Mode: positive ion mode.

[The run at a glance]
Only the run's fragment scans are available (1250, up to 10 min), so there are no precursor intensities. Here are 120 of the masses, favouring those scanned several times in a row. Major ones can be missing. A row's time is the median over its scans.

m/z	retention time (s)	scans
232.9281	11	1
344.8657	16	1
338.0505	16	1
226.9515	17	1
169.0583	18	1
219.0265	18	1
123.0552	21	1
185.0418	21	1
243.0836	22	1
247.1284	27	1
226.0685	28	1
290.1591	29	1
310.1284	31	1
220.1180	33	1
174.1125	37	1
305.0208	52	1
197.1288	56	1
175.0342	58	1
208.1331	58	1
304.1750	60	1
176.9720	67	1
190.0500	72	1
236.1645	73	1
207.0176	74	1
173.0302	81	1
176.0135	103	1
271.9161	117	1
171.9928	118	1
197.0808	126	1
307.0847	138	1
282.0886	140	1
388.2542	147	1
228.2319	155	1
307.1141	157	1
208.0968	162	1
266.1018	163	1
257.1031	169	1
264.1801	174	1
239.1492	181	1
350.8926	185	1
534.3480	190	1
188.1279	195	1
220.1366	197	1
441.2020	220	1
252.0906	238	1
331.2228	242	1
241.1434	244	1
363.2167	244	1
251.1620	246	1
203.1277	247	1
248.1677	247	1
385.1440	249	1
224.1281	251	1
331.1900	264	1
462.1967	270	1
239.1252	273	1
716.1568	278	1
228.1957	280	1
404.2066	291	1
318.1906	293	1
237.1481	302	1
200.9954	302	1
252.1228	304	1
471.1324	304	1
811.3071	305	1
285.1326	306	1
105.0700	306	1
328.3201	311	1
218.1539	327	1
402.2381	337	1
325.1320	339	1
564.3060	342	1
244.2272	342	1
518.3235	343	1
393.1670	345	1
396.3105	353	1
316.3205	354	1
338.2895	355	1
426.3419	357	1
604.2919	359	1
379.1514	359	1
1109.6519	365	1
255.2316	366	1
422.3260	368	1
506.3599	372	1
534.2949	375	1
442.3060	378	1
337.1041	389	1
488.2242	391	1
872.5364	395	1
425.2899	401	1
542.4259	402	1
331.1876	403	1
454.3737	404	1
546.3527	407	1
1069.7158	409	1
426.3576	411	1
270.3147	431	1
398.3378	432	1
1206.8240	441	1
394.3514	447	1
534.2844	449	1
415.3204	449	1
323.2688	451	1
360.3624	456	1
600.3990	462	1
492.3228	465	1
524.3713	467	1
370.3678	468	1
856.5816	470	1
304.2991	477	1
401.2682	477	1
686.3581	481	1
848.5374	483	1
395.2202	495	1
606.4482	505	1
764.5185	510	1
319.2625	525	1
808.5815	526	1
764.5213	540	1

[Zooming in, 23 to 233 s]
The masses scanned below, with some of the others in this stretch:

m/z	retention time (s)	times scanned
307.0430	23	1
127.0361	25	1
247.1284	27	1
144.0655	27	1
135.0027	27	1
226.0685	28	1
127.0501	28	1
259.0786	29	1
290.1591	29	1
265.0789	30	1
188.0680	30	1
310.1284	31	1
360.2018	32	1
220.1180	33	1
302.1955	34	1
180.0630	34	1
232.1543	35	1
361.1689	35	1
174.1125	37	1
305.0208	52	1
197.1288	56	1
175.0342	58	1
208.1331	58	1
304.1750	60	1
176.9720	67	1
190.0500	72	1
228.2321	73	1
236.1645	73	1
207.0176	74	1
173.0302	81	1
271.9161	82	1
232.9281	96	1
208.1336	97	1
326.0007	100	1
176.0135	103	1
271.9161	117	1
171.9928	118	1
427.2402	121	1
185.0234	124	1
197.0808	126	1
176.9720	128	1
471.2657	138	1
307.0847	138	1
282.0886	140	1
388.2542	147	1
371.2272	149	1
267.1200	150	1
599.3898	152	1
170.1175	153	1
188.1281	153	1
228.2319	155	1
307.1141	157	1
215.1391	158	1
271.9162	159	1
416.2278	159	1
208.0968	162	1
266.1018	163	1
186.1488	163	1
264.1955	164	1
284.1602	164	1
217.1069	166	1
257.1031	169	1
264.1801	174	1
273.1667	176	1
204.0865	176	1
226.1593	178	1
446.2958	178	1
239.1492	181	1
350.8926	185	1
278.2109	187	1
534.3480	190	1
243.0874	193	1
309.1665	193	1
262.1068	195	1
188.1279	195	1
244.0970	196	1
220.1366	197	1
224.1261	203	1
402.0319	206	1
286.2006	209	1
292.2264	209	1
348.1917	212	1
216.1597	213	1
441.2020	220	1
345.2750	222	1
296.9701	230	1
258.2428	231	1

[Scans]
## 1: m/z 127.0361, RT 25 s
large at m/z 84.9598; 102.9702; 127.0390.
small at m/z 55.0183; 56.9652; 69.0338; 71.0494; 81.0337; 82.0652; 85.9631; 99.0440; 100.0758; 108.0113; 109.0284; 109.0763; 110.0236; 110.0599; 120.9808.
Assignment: Likely inorganic or metal-containing ion.

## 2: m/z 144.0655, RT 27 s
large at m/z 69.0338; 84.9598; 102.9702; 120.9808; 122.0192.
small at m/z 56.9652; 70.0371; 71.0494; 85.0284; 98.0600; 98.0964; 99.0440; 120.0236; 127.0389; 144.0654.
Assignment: Ion formula C6H10NO3+; adduct and structure open. Much of the strong signal is not assigned to this ion.

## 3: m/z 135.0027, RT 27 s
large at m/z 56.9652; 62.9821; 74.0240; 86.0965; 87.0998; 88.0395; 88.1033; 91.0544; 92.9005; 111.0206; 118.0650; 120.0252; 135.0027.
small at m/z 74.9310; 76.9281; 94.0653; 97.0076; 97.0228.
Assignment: No confident match or formula.

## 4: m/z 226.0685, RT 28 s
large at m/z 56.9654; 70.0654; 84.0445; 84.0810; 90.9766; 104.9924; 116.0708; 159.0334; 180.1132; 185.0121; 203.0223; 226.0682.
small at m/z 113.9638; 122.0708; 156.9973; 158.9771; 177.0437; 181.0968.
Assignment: Tentative composition C8H13NNaO5+. Another ion of the same compound would help confirm this.

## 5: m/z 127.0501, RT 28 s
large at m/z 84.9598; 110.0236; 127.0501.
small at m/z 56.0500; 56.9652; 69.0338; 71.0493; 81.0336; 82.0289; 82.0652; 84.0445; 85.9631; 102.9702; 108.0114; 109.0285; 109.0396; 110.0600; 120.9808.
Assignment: Ion formula C5H7N2O2+; adduct and structure open. A better scan would help confirm this.

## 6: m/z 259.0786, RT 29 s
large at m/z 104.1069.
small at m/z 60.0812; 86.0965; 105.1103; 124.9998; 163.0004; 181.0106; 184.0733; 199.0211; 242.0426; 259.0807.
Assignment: Not annotated.

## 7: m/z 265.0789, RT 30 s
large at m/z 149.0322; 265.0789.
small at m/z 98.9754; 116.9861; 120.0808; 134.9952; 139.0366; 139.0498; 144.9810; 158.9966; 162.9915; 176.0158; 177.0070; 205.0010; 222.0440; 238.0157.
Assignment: [M+Na]+ of C10H14N2O5, probably Thymidine, Cc1cn(C2CC(O)C(CO)O2)c(=O)[nH]c1=O. Likely class: Pyrimidine nucleosides.
Possible structures for C10H14N2O5 [M+Na]+ (probability): Thymidine, Cc1cn(C2CC(O)C(CO)O2)c(=O)[nH]c1=O (0.81); not listed (0.19)
Peaks: 265.0789 C10H14N2NaO5+ (precursor); 149.0322 C5H6N2NaO2+; 139.0498 C6H7N2O2+; 139.0366 C5H8NaO3+; 120.0808 C8H10N+

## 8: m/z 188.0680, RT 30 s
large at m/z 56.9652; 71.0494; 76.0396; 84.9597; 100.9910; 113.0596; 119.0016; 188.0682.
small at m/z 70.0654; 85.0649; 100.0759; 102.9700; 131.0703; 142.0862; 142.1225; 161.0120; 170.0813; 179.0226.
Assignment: [M+Na]+ of C9H11NO2, probably Phenylalanine, NC(Cc1ccccc1)C(=O)O. Another ion of the same compound would help confirm this.
Peaks: 188.0682 C9H11NNaO2+ (precursor); 113.0596 C6H9O2+ (loss of C3H2NNa); 100.0759 C5H10NO+ (loss of C4HNaO); 85.0649 C5H9O+; 76.0396 C2H6NO2+; 71.0494 C4H7O+; 70.0654 C4H8N+

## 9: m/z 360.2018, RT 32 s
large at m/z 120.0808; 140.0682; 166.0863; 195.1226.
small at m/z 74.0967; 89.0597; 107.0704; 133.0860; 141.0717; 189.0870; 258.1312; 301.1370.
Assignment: By mass alone: 133.0860 C6H13O3+, 120.0808 C8H10N+, 89.0597 C4H9O2+.

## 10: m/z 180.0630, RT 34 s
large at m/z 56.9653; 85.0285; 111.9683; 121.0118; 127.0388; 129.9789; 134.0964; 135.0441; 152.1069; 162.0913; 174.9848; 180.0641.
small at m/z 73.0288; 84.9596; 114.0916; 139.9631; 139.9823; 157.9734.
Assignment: Ion formula C7H11NNaO3+; adduct and structure open. Another ion of the same compound would help confirm this. Much of the strong signal is not assigned to this ion.

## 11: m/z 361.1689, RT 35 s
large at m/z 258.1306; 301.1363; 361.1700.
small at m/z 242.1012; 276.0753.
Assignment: Tentative formulas, best first: C18H25N4O2S+, score 0.37.

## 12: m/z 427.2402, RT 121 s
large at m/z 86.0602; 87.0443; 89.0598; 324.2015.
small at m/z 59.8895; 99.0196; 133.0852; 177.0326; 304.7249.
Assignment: By mass alone: 89.0598 C4H9O2+, 87.0443 C4H7O2+, 86.0602 C4H8NO+.

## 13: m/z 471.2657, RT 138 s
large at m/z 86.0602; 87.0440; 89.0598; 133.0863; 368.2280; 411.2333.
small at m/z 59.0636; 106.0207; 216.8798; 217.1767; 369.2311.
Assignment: By mass alone: 133.0863 C6H13O3+, 89.0598 C4H9O2+, 87.0440 C4H7O2+, 86.0602 C4H8NO+.

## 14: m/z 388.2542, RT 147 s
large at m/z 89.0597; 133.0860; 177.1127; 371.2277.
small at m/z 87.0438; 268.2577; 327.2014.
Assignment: [M+NH4]+ of C16H34O9, probably Octaethylene glycol, OCCOCCOCCOCCOCCOCCOCCOCCO. Likely class: Organooxygen compounds.
Possible structures for C16H34O9 [M+NH4]+ (probability): Octaethylene glycol, OCCOCCOCCOCCOCCOCCOCCOCCO (0.73); not listed (0.27)
Peaks: 371.2277 C16H35O9+ (loss of NH3); 177.1127 C8H17O4+ from *CCOCCOCCOCCO; 133.0860 C6H13O3+ from *CCOCCOCCO; 89.0597 C4H9O2+ from *CCOCCO

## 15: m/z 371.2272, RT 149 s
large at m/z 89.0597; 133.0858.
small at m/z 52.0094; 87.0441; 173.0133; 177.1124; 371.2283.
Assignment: Appears at about the same time as scan 14, and the two masses fit one molecule, C16H34O9, as [M+NH4]+ there and [M+H]+ here. So this ion is probably C16H35O9+.
Peaks: 371.2283 C16H35O9+ (precursor); 177.1124 C8H17O4+; 133.0858 C6H13O3+; 89.0597 C4H9O2+

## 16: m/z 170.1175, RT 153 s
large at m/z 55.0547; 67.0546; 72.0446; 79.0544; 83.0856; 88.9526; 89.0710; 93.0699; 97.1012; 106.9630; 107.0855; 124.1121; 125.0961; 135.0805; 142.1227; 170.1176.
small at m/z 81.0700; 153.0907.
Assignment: Ion formula C9H16NO2+; adduct and structure open.
Peaks: 170.1176 C9H16NO2+ (precursor); 153.0907 C9H13O2+ (loss of NH3); 142.1227 C8H16NO+ (loss of CO); 135.0805 C9H11O+ (loss of H2O + NH3); 125.0961 C8H13O+ (loss of CH3NO); 124.1121 C8H14N+ (loss of CH2O2); 107.0855 C8H11+ (loss of CH5NO2); 97.1012 C7H13+ (loss of C2H3NO2); 93.0699 C7H9+ (loss of C2H7NO2); 83.0856 C6H11+ (loss of C3H5NO2); 81.0700 C6H9+ (loss of C3H7NO2); 79.0544 C6H7+ (loss of C3H9NO2); 72.0446 C3H6NO+ (loss of C6H10O); 67.0546 C5H7+; 55.0547 C4H7+

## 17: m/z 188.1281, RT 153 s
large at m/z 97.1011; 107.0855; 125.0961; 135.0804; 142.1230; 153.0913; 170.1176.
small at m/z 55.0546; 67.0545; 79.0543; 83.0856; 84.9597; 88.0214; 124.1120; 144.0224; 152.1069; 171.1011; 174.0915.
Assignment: [M+H]+ of C9H17NO3; best candidate, uncertain: 9-amino-9-oxononanoic acid, NC(=O)CCCCCCCC(=O)O. Likely class: Fatty Acyls.
Possible structures for C9H17NO3 [M+H]+ (probability): 9-amino-9-oxononanoic acid, NC(=O)CCCCCCCC(=O)O (0.52); 8-amino-7-oxononanoic acid, CC(N)C(=O)CCCCCC(=O)O (0.07); 8-amino-2-methyl-8-oxooctanoic acid, CC(CCCCCC(N)=O)C(=O)O (0.05); not listed (0.36)
Peaks: 171.1011 C9H15O3+ (loss of NH3); 170.1176 C9H16NO2+ (loss of H2O); 153.0913 C9H13O2+ (loss of H2O + NH3); 152.1069 C9H14NO+ (loss of 2 H2O); 142.1230 C8H16NO+ (loss of CH2O2); 135.0804 C9H11O+ (loss of 2 H2O + NH3); 125.0961 C8H13O+ (loss of CH5NO2); 124.1120 C8H14N+ (loss of CH2O2 + H2O); 107.0855 C8H11+; 97.1011 C7H13+ (loss of C2H5NO3); 83.0856 C6H11+; 79.0543 C6H7+; 67.0545 C5H7+; 55.0546 C4H7+

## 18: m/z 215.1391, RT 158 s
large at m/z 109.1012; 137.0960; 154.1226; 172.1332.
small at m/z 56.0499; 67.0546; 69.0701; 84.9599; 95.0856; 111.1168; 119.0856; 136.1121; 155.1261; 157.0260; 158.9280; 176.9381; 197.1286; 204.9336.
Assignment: [M+H]+ of C10H18N2O3, probably Dethiobiotin, CC1NC(=O)NC1CCCCCC(=O)O.
Possible structures for C10H18N2O3 [M+H]+ (probability): Dethiobiotin, CC1NC(=O)NC1CCCCCC(=O)O (0.78); not listed (0.22)
Peaks: 172.1332 C9H18NO2+ (loss of HNCO); 154.1226 C9H16NO+ (loss of CH3NO2); 137.0960 C9H13O+ (loss of CH6N2O2); 119.0856 C9H11+; 109.1012 C8H13+; 95.0856 C7H11+; 69.0701 C5H9+; 67.0546 C5H7+; 56.0499 C3H6N+

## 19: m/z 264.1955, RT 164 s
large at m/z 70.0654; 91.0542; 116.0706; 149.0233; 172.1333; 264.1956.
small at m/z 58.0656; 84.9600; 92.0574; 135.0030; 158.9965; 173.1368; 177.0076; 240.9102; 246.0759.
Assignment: Ion C16H26NO2+, likely [M]+ of C16H26NO2; structure open.
Possible structures for C16H26NO2 [M]+ (probability): CCCCOC(=O)CC[N+](C)(C)Cc1ccccc1 (in silico) (0.14); CCCCOC(=O)C(C)[N+](C)(C)Cc1ccccc1 (in silico) (0.04); not listed (0.82)
Peaks: 264.1956 C16H26NO2+ (precursor); 172.1333 C9H18NO2+ (loss of C7H8); 116.0706 C5H10NO2+; 91.0542 C7H7+; 70.0654 C4H8N+; 58.0656 C3H8N+

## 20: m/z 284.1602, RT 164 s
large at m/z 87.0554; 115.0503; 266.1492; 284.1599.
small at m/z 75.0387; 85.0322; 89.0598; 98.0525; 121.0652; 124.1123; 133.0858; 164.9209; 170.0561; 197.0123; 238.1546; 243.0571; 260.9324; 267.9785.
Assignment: Tentative composition C13H22N3O4+.
Peaks: 284.1599 C13H22N3O4+ (precursor); 266.1492 C13H20N3O3+ (loss of H2O); 238.1546 C12H20N3O2+ (loss of CH2O2); 170.0561 C6H8N3O3+; 133.0858 C6H13O3+; 124.1123 C8H14N+; 121.0652 C8H9O+; 115.0503 C4H7N2O2+; 87.0554 C3H7N2O+

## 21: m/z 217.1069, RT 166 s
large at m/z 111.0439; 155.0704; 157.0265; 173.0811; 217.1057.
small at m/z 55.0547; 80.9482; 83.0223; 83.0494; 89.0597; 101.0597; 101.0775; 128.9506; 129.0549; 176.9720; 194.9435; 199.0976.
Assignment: Ion C10H17O5+, likely [M+H]+ of C10H16O5; structure open.
Peaks: 217.1057 C10H17O5+ (precursor); 173.0811 C8H13O4+ (loss of C2H4O); 155.0704 C8H11O3+ (loss of C2H6O2); 129.0549 C6H9O3+ (loss of C4H8O2); 111.0439 C6H7O2+; 101.0597 C5H9O2+; 89.0597 C4H9O2+; 83.0494 C5H7O+; 55.0547 C4H7+

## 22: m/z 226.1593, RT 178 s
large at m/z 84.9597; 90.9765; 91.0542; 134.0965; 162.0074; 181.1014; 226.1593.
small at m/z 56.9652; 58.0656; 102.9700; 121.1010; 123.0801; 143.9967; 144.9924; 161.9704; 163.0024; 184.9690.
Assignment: Ion formula C16H20N+; adduct and structure open. Likely class: Benzene and substituted derivatives.
Peaks: 226.1593 C16H20N+ (precursor); 181.1014 C14H13+ (loss of C2H7N); 134.0965 C9H12N+ (loss of C7H8); 91.0542 C7H7+

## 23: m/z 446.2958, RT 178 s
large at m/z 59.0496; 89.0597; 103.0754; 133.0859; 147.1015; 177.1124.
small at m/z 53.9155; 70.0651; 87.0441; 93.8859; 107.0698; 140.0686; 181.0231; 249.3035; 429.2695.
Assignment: [M+NH4]+ of C19H40O10, probably nonaethylene glycol monomethyl ether, COCCOCCOCCOCCOCCOCCOCCOCCOCCO. Likely class: Organooxygen compounds.
Possible structures for C19H40O10 [M+NH4]+ (probability): nonaethylene glycol monomethyl ether, COCCOCCOCCOCCOCCOCCOCCOCCOCCO (0.74); not listed (0.26)
Peaks: 429.2695 C19H41O10+ (loss of NH3); 177.1124 C8H17O4+; 147.1015 C7H15O3+ from *CCOCCOCCOC; 133.0859 C6H13O3+; 103.0754 C5H11O2+ from *CCOCCOC; 89.0597 C4H9O2+; 59.0496 C3H7O+

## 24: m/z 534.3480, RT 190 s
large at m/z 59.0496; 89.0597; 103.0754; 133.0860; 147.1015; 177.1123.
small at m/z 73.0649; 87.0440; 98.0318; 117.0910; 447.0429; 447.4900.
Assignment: [M+NH4]+ of C23H48O12, probably COCCOCCOCCOCCOCCOCCOCCOCCOCCOCCOCCO. Likely class: Organooxygen compounds.
Possible structures for C23H48O12 [M+NH4]+ (probability): COCCOCCOCCOCCOCCOCCOCCOCCOCCOCCOCCO (0.72); not listed (0.28)
Peaks: 177.1123 C8H17O4+; 147.1015 C7H15O3+ from *CCOCCOCCOC; 133.0860 C6H13O3+; 117.0910 C6H13O2+; 103.0754 C5H11O2+ from *CCOCCOC; 89.0597 C4H9O2+; 87.0440 C4H7O2+; 59.0496 C3H7O+

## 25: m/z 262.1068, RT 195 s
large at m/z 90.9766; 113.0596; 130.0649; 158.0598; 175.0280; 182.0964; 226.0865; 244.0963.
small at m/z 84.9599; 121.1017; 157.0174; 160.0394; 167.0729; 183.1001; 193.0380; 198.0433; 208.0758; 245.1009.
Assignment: Ion C14H16NO4+, likely [M+H]+ of C14H15NO4; structure open.
Peaks: 244.0963 C14H14NO3+ (loss of H2O); 226.0865 C14H12NO2+ (loss of 2 H2O); 208.0758 C14H10NO+ (loss of 3 H2O); 182.0964 C13H12N+ (loss of CH4O4); 158.0598 C10H8NO+; 130.0649 C9H8N+; 113.0596 C6H9O2+

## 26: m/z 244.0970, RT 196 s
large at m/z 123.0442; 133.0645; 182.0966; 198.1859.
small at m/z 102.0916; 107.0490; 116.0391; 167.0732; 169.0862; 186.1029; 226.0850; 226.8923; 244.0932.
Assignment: Ion formula C14H14NO3+; adduct and structure open.
Peaks: 182.0966 C13H12N+ (loss of CH2O3); 133.0645 C9H9O+; 123.0442 C7H7O2+; 107.0490 C7H7O+

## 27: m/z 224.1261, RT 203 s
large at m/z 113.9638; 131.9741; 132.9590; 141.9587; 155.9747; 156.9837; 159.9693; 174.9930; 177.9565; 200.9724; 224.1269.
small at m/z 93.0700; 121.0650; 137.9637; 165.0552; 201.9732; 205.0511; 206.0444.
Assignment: Likely inorganic or metal-containing ion.

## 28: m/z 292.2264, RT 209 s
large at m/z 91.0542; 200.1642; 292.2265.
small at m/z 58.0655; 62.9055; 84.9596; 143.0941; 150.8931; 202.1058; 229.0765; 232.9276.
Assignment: Ion C18H30NO2+, likely [M]+ of C18H30NO2; structure open. Likely class: Benzene and substituted derivatives.
Possible structures for C18H30NO2 [M]+ (probability): C[N+](C)(CCCCCCCCC(=O)O)Cc1ccccc1 (in silico) (0.13); not listed (0.87)
Peaks: 292.2265 C18H30NO2+ (precursor); 200.1642 C11H22NO2+ (loss of C7H8); 91.0542 C7H7+; 58.0655 C3H8N+

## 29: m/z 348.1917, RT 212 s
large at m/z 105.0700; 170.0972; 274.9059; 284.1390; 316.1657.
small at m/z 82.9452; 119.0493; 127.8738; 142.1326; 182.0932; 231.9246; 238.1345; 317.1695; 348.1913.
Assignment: Ion C18H26N3O4+, likely [M+H]+ of C18H25N3O4; structure open.
Peaks: 348.1913 C18H26N3O4+ (precursor); 316.1657 C17H22N3O3+ (loss of CH4O); 284.1390 C16H18N3O2+; 238.1345 C15H16N3+; 182.0932 C8H12N3O2+; 170.0972 C12H12N+; 119.0493 C8H7O+; 105.0700 C8H9+

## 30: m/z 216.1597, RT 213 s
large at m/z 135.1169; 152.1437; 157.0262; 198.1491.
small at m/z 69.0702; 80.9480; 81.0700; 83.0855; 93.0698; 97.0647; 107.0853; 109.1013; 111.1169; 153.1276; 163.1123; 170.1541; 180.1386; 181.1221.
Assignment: Ion C11H22NO3+, likely [M+H]+ of C11H21NO3; structure open.
Possible structures for C11H21NO3 [M+H]+ (probability): 11-amino-11-oxoundecanoic acid, NC(=O)CCCCCCCCCC(=O)O (in silico) (0.19); 11-amino-2-oxoundecanoic acid, NCCCCCCCCCC(=O)C(=O)O (0.03); not listed (0.78)
Peaks: 198.1491 C11H20NO2+ (loss of H2O); 181.1221 C11H17O2+ (loss of H2O + NH3); 180.1386 C11H18NO+ (loss of 2 H2O); 170.1541 C10H20NO+ (loss of CH2O2); 163.1123 C11H15O+ (loss of 2 H2O + NH3); 153.1276 C10H17O+ (loss of CH5NO2); 152.1437 C10H18N+ (loss of CH2O2 + H2O); 135.1169 C10H15+; 109.1013 C8H13+; 97.0647 C6H9O+; 93.0698 C7H9+; 69.0702 C5H9+

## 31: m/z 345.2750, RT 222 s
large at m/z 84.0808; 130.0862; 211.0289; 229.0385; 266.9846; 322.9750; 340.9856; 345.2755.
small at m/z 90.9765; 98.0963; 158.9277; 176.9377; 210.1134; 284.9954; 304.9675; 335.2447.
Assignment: By mass alone: 130.0862 C6H12NO2+, 98.0963 C6H12N+, 84.0808 C5H10N+.

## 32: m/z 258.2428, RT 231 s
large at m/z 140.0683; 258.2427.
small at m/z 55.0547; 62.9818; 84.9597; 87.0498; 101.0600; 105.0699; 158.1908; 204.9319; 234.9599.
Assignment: Tentative composition C15H32NO2+.

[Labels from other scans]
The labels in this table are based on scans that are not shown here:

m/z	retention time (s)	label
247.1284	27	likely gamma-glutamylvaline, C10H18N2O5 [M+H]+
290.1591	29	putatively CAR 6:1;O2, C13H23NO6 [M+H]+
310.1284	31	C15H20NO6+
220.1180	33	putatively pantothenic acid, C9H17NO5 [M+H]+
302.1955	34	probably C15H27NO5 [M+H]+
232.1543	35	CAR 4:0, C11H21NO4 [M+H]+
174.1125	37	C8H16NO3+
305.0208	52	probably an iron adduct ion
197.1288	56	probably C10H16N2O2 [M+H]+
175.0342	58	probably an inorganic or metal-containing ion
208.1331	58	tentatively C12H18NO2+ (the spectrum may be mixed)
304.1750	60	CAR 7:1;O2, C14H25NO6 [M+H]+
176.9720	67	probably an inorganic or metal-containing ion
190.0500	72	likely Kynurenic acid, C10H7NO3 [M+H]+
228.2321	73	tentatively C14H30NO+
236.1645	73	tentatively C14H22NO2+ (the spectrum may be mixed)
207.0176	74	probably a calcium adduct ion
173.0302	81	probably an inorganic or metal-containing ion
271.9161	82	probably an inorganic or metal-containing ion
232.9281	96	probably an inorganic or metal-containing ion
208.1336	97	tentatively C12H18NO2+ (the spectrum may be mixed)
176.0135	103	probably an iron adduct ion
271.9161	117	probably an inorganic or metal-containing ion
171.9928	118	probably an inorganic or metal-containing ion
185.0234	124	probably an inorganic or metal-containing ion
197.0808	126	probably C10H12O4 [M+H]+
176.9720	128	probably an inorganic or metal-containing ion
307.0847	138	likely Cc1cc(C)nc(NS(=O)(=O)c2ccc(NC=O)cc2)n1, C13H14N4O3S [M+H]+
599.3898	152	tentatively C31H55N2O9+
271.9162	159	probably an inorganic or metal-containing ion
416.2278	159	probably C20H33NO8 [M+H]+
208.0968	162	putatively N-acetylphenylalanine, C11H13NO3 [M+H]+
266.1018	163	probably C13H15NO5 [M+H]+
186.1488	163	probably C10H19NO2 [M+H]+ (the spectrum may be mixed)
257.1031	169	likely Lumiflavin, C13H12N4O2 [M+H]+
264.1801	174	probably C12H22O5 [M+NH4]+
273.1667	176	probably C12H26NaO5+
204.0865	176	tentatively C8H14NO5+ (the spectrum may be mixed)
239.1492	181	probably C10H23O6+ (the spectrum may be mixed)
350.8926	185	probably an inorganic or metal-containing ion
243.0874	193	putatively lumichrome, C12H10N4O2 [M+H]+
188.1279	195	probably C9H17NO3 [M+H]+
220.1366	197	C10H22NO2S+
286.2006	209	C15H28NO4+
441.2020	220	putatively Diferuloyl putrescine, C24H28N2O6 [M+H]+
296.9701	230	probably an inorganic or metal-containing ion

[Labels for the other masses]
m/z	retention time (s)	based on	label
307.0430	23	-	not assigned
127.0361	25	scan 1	probably an inorganic or metal-containing ion
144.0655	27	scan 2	probably C6H10NO3+ (the spectrum may be mixed)
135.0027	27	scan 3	not assigned
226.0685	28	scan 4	tentatively C8H13NNaO5+
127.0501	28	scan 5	probably C5H7N2O2+
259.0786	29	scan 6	not assigned
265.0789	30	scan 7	likely Thymidine, C10H14N2O5 [M+Na]+
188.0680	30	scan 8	likely Phenylalanine, C9H11NO2 [M+Na]+
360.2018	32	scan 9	not assigned
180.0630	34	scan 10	probably C7H11NNaO3+ (the spectrum may be mixed)
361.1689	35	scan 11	not assigned
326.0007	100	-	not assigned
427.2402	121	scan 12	not assigned
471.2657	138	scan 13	not assigned
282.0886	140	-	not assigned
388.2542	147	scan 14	likely Octaethylene glycol, C16H34O9 [M+NH4]+, usually a lab contaminant
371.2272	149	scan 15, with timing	probably [M+H]+ of the molecule that gives 388.2542 (likely Octaethylene glycol), usually a lab contaminant
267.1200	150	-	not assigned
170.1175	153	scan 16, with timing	probably [M+H-H2O]+ of the molecule that gives 188.1281 (tentatively 9-amino-9-oxononanoic acid)
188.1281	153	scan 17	tentatively 9-amino-9-oxononanoic acid, C9H17NO3 [M+H]+
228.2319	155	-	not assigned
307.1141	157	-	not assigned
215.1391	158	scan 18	likely Dethiobiotin, C10H18N2O3 [M+H]+
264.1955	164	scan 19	probably C16H26NO2 [M]+
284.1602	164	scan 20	tentatively C13H22N3O4+
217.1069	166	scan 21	probably C10H16O5 [M+H]+
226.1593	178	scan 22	C16H20N+
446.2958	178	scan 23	likely nonaethylene glycol monomethyl ether, C19H40O10 [M+NH4]+, usually a lab contaminant
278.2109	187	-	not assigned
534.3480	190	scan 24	likely COCCOCCOCCOCCOCCOCCOCCOCCOCCOCCOCCO, C23H48O12 [M+NH4]+, usually a lab contaminant
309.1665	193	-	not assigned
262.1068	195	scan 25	probably C14H15NO4 [M+H]+
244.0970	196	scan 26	C14H14NO3+
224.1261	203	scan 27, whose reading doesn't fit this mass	not assigned
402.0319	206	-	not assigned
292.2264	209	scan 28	probably C18H30NO2 [M]+
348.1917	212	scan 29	probably C18H25N3O4 [M+H]+
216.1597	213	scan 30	probably C11H21NO3 [M+H]+
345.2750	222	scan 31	not assigned
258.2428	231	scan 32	tentatively C15H32NO2+

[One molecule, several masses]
- At 147 s, 2 masses probably come from one molecule, likely Octaethylene glycol (C16H34O9), usually a lab contaminant: 388.2542 [M+NH4]+ and 371.2272 [M+H]+.
- At 153 s, 2 masses probably come from one molecule, tentatively 9-amino-9-oxononanoic acid (C9H17NO3): 188.1281 [M+H]+ and 170.1175 [M+H-H2O]+.